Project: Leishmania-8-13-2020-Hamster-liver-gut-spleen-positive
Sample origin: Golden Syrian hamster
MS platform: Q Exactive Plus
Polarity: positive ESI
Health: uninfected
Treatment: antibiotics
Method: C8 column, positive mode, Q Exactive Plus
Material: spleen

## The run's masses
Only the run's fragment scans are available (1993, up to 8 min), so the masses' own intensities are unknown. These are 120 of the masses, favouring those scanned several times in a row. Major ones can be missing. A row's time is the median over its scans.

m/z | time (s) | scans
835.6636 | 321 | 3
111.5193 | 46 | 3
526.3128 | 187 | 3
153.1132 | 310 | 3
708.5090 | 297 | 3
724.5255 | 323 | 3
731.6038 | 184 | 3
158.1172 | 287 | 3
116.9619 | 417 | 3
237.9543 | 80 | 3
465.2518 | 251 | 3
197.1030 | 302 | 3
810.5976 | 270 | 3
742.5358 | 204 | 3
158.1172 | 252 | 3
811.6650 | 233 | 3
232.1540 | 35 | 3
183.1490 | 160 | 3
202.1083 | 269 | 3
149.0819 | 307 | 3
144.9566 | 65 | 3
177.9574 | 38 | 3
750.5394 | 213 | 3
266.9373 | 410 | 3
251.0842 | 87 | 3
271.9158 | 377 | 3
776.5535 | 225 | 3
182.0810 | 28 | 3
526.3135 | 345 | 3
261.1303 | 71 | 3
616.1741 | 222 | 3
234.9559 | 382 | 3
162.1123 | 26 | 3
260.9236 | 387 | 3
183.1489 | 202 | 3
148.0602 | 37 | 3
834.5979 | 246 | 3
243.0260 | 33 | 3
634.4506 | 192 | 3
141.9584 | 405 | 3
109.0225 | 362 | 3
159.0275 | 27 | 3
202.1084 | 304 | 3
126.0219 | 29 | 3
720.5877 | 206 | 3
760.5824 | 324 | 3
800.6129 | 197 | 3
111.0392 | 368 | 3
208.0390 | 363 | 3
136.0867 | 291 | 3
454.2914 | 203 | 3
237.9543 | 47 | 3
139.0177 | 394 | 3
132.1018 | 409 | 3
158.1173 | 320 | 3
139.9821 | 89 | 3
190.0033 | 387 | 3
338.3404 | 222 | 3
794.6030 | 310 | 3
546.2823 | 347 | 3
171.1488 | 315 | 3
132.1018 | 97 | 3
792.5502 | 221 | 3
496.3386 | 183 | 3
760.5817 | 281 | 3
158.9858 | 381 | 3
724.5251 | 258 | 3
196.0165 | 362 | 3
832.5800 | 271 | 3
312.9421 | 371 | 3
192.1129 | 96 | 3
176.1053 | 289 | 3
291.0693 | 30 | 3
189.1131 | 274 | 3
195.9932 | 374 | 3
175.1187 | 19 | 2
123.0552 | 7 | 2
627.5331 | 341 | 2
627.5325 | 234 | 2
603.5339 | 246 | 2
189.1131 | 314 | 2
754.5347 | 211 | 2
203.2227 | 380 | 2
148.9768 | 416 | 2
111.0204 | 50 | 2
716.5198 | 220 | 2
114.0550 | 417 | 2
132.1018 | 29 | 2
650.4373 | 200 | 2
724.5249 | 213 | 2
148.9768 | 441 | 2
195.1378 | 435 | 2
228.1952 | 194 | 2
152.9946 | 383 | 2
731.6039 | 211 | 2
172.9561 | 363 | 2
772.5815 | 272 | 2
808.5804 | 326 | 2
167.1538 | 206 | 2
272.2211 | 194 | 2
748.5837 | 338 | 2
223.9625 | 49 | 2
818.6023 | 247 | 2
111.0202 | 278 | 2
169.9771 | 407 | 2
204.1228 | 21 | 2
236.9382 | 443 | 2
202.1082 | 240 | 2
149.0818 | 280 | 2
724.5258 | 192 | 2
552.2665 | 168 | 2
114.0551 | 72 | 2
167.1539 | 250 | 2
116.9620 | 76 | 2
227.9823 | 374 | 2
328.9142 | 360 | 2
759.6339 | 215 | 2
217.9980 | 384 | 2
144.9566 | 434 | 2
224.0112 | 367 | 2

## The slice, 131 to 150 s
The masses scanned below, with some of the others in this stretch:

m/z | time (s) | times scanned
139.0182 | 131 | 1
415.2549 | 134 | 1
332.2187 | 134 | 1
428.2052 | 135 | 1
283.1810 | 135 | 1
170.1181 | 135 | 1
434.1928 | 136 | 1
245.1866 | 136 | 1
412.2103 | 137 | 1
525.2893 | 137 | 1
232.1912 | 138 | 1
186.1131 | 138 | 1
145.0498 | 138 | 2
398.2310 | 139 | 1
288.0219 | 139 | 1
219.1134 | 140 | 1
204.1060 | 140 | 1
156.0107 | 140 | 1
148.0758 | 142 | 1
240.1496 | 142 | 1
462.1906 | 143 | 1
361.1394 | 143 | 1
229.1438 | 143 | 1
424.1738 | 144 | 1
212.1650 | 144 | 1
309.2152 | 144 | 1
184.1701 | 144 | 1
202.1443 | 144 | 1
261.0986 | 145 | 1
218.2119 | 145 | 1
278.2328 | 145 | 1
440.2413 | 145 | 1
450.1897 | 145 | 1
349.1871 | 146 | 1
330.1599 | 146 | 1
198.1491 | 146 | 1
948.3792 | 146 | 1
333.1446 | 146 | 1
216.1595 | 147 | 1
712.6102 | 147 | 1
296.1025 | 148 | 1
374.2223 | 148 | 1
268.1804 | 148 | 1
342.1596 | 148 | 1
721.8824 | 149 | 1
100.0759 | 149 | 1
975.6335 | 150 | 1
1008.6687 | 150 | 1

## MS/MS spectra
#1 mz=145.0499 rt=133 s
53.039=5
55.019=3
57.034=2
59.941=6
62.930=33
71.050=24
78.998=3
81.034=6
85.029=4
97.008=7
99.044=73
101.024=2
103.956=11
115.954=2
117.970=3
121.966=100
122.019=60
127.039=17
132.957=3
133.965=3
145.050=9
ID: Ion formula C6H9O4+; adduct and structure open. Some main peaks are unassigned, so the spectrum may be mixed.

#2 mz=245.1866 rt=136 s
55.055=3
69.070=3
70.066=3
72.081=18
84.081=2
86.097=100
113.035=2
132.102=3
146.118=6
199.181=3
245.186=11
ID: C12H24N2O3, seen as [M+H]+. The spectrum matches H-Leu-Ile-OH, CCC(C)C(NC(=O)C(N)CC(C)C)C(=O)O (MSI level 2). Isomers are not excluded. (Organic acids and derivatives / Carboxylic acids and derivatives).
Peak assignments: 55.055 C4H7+; 69.070 C5H9+; 70.066 C4H8N+; 72.081 C4H10N+; 84.081 C5H10N+; 86.097 C5H12N+; 132.102 C6H14NO2+; 146.118 C7H16NO2+ loss of C5H9NO; 199.181 C11H23N2O+ loss of CH2O2; 245.186 C12H25N2O3+ (precursor)

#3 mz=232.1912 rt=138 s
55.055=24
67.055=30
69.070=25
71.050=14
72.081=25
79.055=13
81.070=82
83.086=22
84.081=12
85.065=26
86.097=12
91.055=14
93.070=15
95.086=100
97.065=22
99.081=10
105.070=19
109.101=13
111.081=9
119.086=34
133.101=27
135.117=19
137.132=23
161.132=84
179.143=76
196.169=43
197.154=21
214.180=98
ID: Ion formula C12H26NO3+; adduct and structure open.
Peak assignments: 55.055 C4H7+; 67.055 C5H7+; 69.070 C5H9+; 71.050 C4H7O+; 72.081 C4H10N+; 79.055 C6H7+; 81.070 C6H9+; 83.086 C6H11+; 84.081 C5H10N+; 85.065 C5H9O+; 86.097 C5H12N+; 91.055 C7H7+; 93.070 C7H9+; 95.086 C7H11+; 97.065 C6H9O+; 99.081 C6H11O+; 105.070 C8H9+; 109.101 C8H13+; 111.081 C7H11O+; 119.086 C9H11+; 133.101 C10H13+; 135.117 C10H15+; 137.132 C10H17+; 161.132 C12H17+; 179.143 C12H19O+ loss of 2 H2O + NH3; 196.169 C12H22NO+ loss of 2 H2O; 197.154 C12H21O2+ loss of H2O + NH3; 214.180 C12H24NO2+ loss of H2O

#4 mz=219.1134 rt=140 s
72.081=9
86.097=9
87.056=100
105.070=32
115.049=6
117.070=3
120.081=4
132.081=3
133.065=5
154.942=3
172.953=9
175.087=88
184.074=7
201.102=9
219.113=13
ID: Ion C12H15N2O2+, likely [M+H]+ of C12H14N2O2; structure open.
Peak assignments: 72.081 C4H10N+; 87.056 C3H7N2O+; 105.070 C8H9+; 120.081 C8H10N+ loss of C4H5NO2; 133.065 C9H9O+ loss of C3H6N2O; 175.087 C10H11N2O+ loss of C2H4O; 201.102 C12H13N2O+ loss of H2O; 219.113 C12H15N2O2+ (precursor)

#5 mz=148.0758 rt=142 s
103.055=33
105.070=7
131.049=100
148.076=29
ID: Ion formula C9H10NO+; adduct and structure open. Class: Cinnamic acids and derivatives.
Peak assignments: 103.055 C8H7+ loss of CH3NO; 105.070 C8H9+ loss of HNCO; 131.049 C9H7O+ loss of NH3; 148.076 C9H10NO+ (precursor)

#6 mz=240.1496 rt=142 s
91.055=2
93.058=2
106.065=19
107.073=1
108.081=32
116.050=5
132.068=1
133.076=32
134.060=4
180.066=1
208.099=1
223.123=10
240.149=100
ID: Level 2: Ditolylguanidine | C15H17N3 | [M+H]+ | Cc1ccccc1N=C(N)Nc1ccccc1C. Belongs to Benzenoids / Benzene and substituted derivatives.
Peak assignments: 91.055 C7H7+; 106.065 C7H8N+; 108.081 C7H10N+; 116.050 C8H6N+; 133.076 C8H9N2+; 223.123 C15H15N2+ loss of NH3; 240.149 C15H18N3+ (precursor)

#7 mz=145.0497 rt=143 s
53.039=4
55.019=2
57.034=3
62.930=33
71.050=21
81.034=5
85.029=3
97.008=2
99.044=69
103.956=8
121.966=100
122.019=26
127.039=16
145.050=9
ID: Ion formula C6H9O4+; adduct and structure open. Some main peaks are unassigned, so the spectrum may be mixed.

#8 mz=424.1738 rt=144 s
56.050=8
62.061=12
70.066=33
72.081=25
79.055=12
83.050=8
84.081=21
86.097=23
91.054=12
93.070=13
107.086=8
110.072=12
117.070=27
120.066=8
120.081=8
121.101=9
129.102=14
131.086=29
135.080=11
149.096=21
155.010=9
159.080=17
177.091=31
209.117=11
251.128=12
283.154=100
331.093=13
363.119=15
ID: Fragments with one fitting formula: 131.086 C10H11+, 121.101 C9H13+, 120.081 C8H10N+, 120.066 C4H10NO3+, 117.070 C9H9+, 110.072 C5H8N3+, 107.086 C8H11+, 93.070 C7H9+, 91.054 C7H7+, 86.097 C5H12N+, 84.081 C5H10N+, 83.050 C5H7O+, 79.055 C6H7+, 72.081 C4H10N+, 70.066 C4H8N+, 62.061 C2H8NO+, 56.050 C3H6N+. Ranked ion formulas (unconfirmed): C16H30N3O8S+ 0.20.

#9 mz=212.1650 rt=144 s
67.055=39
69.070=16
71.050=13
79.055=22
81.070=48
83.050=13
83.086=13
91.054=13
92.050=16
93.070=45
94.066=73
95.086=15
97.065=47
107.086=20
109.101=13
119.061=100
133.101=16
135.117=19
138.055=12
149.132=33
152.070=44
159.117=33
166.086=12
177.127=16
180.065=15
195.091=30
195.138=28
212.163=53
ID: Ion formula C12H22NO2+; adduct and structure open.
Peak assignments: 67.055 C5H7+; 69.070 C5H9+; 71.050 C4H7O+; 79.055 C6H7+; 81.070 C6H9+; 83.050 C5H7O+; 83.086 C6H11+; 91.054 C7H7+; 92.050 C6H6N+; 93.070 C7H9+; 94.066 C6H8N+; 95.086 C7H11+; 97.065 C6H9O+; 107.086 C8H11+; 109.101 C8H13+; 133.101 C10H13+; 135.117 C10H15+ loss of C2H7NO2; 149.132 C11H17+ loss of CH5NO2; 159.117 C12H15+ loss of 2 H2O + NH3; 177.127 C12H17O+ loss of H2O + NH3; 195.138 C12H19O2+ loss of NH3; 212.163 C12H22NO2+ (precursor)

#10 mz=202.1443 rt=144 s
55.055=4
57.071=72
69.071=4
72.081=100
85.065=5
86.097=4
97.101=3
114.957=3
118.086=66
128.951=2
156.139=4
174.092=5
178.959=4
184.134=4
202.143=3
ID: Ion C10H20NO3+, likely [M+H]+ of C10H19NO3; structure open. Class: Carboxylic acids and derivatives.
Peak assignments: 57.071 C4H9+; 69.071 C5H9+; 72.081 C4H10N+; 85.065 C5H9O+; 86.097 C5H12N+; 118.086 C5H12NO2+ loss of C5H8O; 184.134 C10H18NO2+ loss of H2O; 202.143 C10H20NO3+ (precursor)
Ranked candidates for C10H19NO3 [M+H]+: 3-methyl-2-(2-methylbutanoylamino)butanoic acid, CCC(C)C(=O)NC(C(=O)O)C(C)C (in silico) 7%; CC(C)CC(=O)NC(C(=O)O)C(C)C 4%; something else 89%

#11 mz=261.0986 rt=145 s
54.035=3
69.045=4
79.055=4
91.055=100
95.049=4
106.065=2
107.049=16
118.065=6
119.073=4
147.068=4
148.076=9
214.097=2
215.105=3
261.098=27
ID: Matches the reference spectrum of Benznidazole. Formula C12H12N4O3, ion [M+H]+, structure C(=O)(Cn1ccnc1[N+](=O)[O-])NCc1ccccc1. Belongs to Organic 1,3-dipolar compounds > Allyl-type 1,3-dipolar organic compounds.
Peak assignments: 54.035 C3H4N+; 69.045 C3H5N2+; 79.055 C6H7+; 91.055 C7H7+ benzyl/tropylium; 95.049 C6H7O+; 106.065 C7H8N+; 107.049 C7H7O+; 118.065 C8H8N+; 147.068 C7H7N4+; 148.076 C9H10NO+; 261.098 C12H13N4O3+ (precursor)

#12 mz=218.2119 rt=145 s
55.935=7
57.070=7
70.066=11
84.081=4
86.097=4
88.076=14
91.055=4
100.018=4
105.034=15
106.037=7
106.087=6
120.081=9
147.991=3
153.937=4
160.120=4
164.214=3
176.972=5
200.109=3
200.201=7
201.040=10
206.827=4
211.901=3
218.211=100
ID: Tentative composition C12H28NO2+.

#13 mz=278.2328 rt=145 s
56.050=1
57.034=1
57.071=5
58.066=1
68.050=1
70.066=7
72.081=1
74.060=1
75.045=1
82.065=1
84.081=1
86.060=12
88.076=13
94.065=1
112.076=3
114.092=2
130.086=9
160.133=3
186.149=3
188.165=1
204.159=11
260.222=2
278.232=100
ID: Ion C14H32NO4+, likely [M+H]+ of C14H31NO4; structure open.
Peak assignments: 56.050 C3H6N+; 57.034 C3H5O+; 57.071 C4H9+; 58.066 C3H8N+; 68.050 C4H6N+; 70.066 C4H8N+; 72.081 C4H10N+; 74.060 C3H8NO+; 75.045 C3H7O2+; 82.065 C5H8N+; 84.081 C5H10N+; 86.060 C4H8NO+; 88.076 C4H10NO+; 94.065 C6H8N+; 112.076 C6H10NO+; 114.092 C6H12NO+; 130.086 C6H12NO2+; 160.133 C8H18NO2+; 188.165 C10H22NO2+ loss of C4H10O2; 204.159 C10H22NO3+ loss of C4H10O; 260.222 C14H30NO3+ loss of H2O; 278.232 C14H32NO4+ (precursor)
Ranked candidates for C14H31NO4 [M+H]+: 1-butoxy-3-[(3-butoxy-2-hydroxypropyl)amino]propan-2-ol, CCCCOCC(O)CNCC(O)COCCCC 44%; something else 56%

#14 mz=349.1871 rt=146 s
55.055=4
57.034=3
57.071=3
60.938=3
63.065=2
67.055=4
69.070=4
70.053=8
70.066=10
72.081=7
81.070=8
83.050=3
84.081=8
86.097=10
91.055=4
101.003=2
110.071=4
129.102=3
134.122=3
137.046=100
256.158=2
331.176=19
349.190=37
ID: Fragments with one fitting formula: 86.097 C5H12N+, 84.081 C5H10N+, 81.070 C6H9+, 72.081 C4H10N+, 70.066 C4H8N+. Ranked ion formulas (unconfirmed): C17H25N4O4+ 0.35.

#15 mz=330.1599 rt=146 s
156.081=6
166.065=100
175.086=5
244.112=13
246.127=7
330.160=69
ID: Fragments with one fitting formula: 156.081 C11H10N+. Ranked ion formulas (unconfirmed): C21H20N3O+ 0.24.

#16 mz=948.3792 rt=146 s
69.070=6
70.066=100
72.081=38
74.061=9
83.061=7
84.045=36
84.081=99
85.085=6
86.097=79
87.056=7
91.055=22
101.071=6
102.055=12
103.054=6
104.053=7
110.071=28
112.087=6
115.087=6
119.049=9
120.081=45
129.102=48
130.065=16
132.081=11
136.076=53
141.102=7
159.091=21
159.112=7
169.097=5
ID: Fragments with one fitting formula: 159.091 C10H11N2+, 132.081 C9H10N+, 130.065 C9H8N+, 120.081 C8H10N+, 115.087 C5H11N2O+, 112.087 C5H10N3+, 110.071 C5H8N3+, 103.054 C8H7+, 102.055 C4H8NO2+, 101.071 C4H9N2O+, 91.055 C7H7+, 87.056 C3H7N2O+, 86.097 C5H12N+, 84.081 C5H10N+, 84.045 C4H6NO+, 83.061 C4H7N2+, 74.061 C3H8NO+, 72.081 C4H10N+, 70.066 C4H8N+, 69.070 C5H9+.

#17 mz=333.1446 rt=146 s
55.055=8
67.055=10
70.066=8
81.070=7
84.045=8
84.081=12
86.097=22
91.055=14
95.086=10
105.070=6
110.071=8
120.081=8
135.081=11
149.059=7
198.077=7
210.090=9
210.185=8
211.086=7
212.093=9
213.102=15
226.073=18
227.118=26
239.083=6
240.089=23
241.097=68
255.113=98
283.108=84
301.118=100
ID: Ion C17H21N2O5+, likely [M+H]+ of C17H20N2O5; structure open.
Peak assignments: 55.055 C4H7+; 67.055 C5H7+; 70.066 C4H8N+; 81.070 C6H9+; 84.045 C4H6NO+; 84.081 C5H10N+; 86.097 C5H12N+; 91.055 C7H7+; 95.086 C7H11+; 105.070 C8H9+; 120.081 C8H10N+; 135.081 C9H11O+; 198.077 C9H12NO4+; 212.093 C10H14NO4+; 213.102 C13H13N2O+; 226.073 C13H10N2O2+•; 227.118 C14H15N2O+; 239.083 C14H11N2O2+; 241.097 C14H13N2O2+ loss of C3H8O3; 255.113 C15H15N2O2+ loss of C2H6O3; 283.108 C16H15N2O3+; 301.118 C16H17N2O4+ loss of CH4O

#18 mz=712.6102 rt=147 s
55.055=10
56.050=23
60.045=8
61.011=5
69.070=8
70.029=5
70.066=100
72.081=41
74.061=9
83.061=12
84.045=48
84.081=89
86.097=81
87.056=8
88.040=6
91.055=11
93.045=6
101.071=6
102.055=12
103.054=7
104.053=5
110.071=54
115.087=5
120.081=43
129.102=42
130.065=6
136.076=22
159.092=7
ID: Fragments with one fitting formula: 159.092 C10H11N2+, 130.065 C9H8N+, 120.081 C8H10N+, 115.087 C5H11N2O+, 110.071 C5H8N3+, 103.054 C8H7+, 102.055 C4H8NO2+, 101.071 C4H9N2O+, 93.045 C5H5N2+, 91.055 C7H7+, 88.040 C3H6NO2+, 87.056 C3H7N2O+, 86.097 C5H12N+, 84.081 C5H10N+, 84.045 C4H6NO+, 83.061 C4H7N2+, 74.061 C3H8NO+, 72.081 C4H10N+, 70.066 C4H8N+, 69.070 C5H9+, 60.045 C2H6NO+, 56.050 C3H6N+, 55.055 C4H7+.

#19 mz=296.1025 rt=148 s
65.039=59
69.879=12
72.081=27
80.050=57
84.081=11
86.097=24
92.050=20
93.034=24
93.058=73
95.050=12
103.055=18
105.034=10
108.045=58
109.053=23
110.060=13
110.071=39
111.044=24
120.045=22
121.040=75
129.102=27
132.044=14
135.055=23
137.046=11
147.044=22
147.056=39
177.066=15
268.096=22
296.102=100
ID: Ranked ion formulas (unconfirmed): C16H14N3O3+ 0.84. The first would be C16H13N3O3 as [M+H]+. If C16H14N3O3+: fragment formulas: 177.066 C9H9N2O2+, 147.056 C8H7N2O+, 147.044 C9H7O2+, 135.055 C7H7N2O+, 132.044 C8H6NO+, 121.040 C6H5N2O+, 120.045 C7H6NO+, 111.044 C6H7O2+, 110.071 C5H8N3+, 110.060 C6H8NO+, 108.045 C6H6NO+, 105.034 C7H5O+, 103.055 C8H7+, 95.050 C6H7O+, 93.034 C6H5O+, 92.050 C6H6N+, 80.050 C5H6N+, 65.039 C5H5+.

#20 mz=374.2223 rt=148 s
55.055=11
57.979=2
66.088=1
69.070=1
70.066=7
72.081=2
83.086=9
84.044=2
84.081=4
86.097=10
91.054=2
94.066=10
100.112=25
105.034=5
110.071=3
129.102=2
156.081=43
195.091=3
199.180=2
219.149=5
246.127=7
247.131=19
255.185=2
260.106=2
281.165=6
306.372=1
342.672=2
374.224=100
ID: Fragments with one fitting formula: 156.081 C11H10N+, 110.071 C5H8N3+, 100.112 C6H14N+, 94.066 C6H8N+, 91.054 C7H7+, 86.097 C5H12N+, 84.081 C5H10N+, 83.086 C6H11+, 72.081 C4H10N+, 70.066 C4H8N+, 55.055 C4H7+.

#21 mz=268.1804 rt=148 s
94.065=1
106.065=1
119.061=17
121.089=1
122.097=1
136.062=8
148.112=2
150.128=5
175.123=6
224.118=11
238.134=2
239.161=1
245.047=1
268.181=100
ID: Ion C17H22N3+, likely [M+H]+ of C17H21N3; structure open.
Peak assignments: 94.065 C6H8N+; 106.065 C7H8N+; 119.061 C7H7N2+; 122.097 C8H12N+; 148.112 C10H14N+; 150.128 C10H16N+; 175.123 C11H15N2+ loss of C6H7N; 224.118 C14H14N3+ loss of C3H8; 238.134 C15H16N3+ loss of C2H6; 268.181 C17H22N3+ (precursor)

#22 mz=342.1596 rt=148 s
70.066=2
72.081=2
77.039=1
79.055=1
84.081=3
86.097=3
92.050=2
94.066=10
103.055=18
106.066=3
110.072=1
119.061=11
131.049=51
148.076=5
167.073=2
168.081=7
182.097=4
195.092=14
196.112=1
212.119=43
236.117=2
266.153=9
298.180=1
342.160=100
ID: [M+H]+ of C22H19N3O, probably N-(N,N'-diphenylcarbamimidoyl)-3-phenylprop-2-enamide, O=C(C=Cc1ccccc1)NC(=Nc1ccccc1)Nc1ccccc1. Class: Cinnamic acids and derivatives.
Peak assignments: 84.081 C5H10N+; 92.050 C6H6N+; 94.066 C6H8N+; 103.055 C8H7+; 106.066 C7H8N+; 119.061 C7H7N2+; 131.049 C9H7O+; 148.076 C9H10NO+; 168.081 C12H10N+; 182.097 C13H12N+; 195.092 C13H11N2+; 212.119 C13H14N3+; 342.160 C22H20N3O+ (precursor)
Ranked candidates for C22H19N3O [M+H]+: N-(N,N'-diphenylcarbamimidoyl)-3-phenylprop-2-enamide, O=C(C=Cc1ccccc1)NC(=Nc1ccccc1)Nc1ccccc1 71%; something else 29%

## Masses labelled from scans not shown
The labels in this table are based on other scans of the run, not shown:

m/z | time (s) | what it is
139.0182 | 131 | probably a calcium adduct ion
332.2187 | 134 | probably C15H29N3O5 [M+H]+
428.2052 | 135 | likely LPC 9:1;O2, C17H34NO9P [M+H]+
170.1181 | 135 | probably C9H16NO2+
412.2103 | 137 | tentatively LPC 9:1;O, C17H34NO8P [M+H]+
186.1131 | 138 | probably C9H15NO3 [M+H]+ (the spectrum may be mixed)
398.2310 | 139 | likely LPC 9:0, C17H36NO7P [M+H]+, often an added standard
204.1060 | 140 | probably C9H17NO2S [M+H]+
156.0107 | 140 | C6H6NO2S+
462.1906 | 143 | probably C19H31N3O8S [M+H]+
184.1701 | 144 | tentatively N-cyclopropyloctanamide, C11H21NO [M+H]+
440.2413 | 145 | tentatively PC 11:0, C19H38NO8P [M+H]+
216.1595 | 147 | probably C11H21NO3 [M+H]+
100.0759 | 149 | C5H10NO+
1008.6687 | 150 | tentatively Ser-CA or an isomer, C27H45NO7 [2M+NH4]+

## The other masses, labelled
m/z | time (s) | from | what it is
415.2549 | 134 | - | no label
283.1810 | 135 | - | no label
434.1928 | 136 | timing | probably [M+Na]+ of the molecule that gives 412.2103 (tentatively LPC 9:1;O)
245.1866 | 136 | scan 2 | putatively H-Leu-Ile-OH or an isomer, C12H24N2O3 [M+H]+
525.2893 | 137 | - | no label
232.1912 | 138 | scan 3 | C12H26NO3+
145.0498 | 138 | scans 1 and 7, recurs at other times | probably C6H9O4+ (the spectrum may be mixed) (perhaps background, or a peak's tail)
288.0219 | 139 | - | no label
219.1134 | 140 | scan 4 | probably C12H14N2O2 [M+H]+
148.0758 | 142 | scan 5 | C9H10NO+
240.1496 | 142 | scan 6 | putatively Ditolylguanidine, C15H17N3 [M+H]+, usually a lab contaminant
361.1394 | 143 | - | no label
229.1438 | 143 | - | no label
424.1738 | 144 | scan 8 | no label
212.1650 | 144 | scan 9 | C12H22NO2+
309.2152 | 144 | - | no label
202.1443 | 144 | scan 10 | probably C10H19NO3 [M+H]+
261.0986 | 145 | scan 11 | putatively Benznidazole, C12H12N4O3 [M+H]+
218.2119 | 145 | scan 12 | tentatively C12H28NO2+
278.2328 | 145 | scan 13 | probably C14H31NO4 [M+H]+
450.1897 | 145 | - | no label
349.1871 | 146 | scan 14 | no label
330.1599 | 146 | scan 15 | no label
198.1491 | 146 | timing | probably [M+H-H2O]+ of the molecule that gives 216.1595 (C11H21NO3)
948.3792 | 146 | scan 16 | no label
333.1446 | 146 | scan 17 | probably C17H20N2O5 [M+H]+
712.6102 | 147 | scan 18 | no label
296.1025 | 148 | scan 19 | no label
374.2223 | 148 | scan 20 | no label
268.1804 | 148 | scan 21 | probably C17H21N3 [M+H]+
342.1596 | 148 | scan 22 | likely N-(N,N'-diphenylcarbamimidoyl)-3-phenylprop-2-enamide, C22H19N3O [M+H]+
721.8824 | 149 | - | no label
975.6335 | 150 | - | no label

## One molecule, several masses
- At 137 s, 2 masses probably come from one molecule, tentatively LPC 9:1;O (C17H34NO8P): 412.2103 [M+H]+ and 434.1928 [M+Na]+.
- At 147 s, 2 masses probably come from one molecule, C11H21NO3: 216.1595 [M+H]+ and 198.1491 [M+H-H2O]+.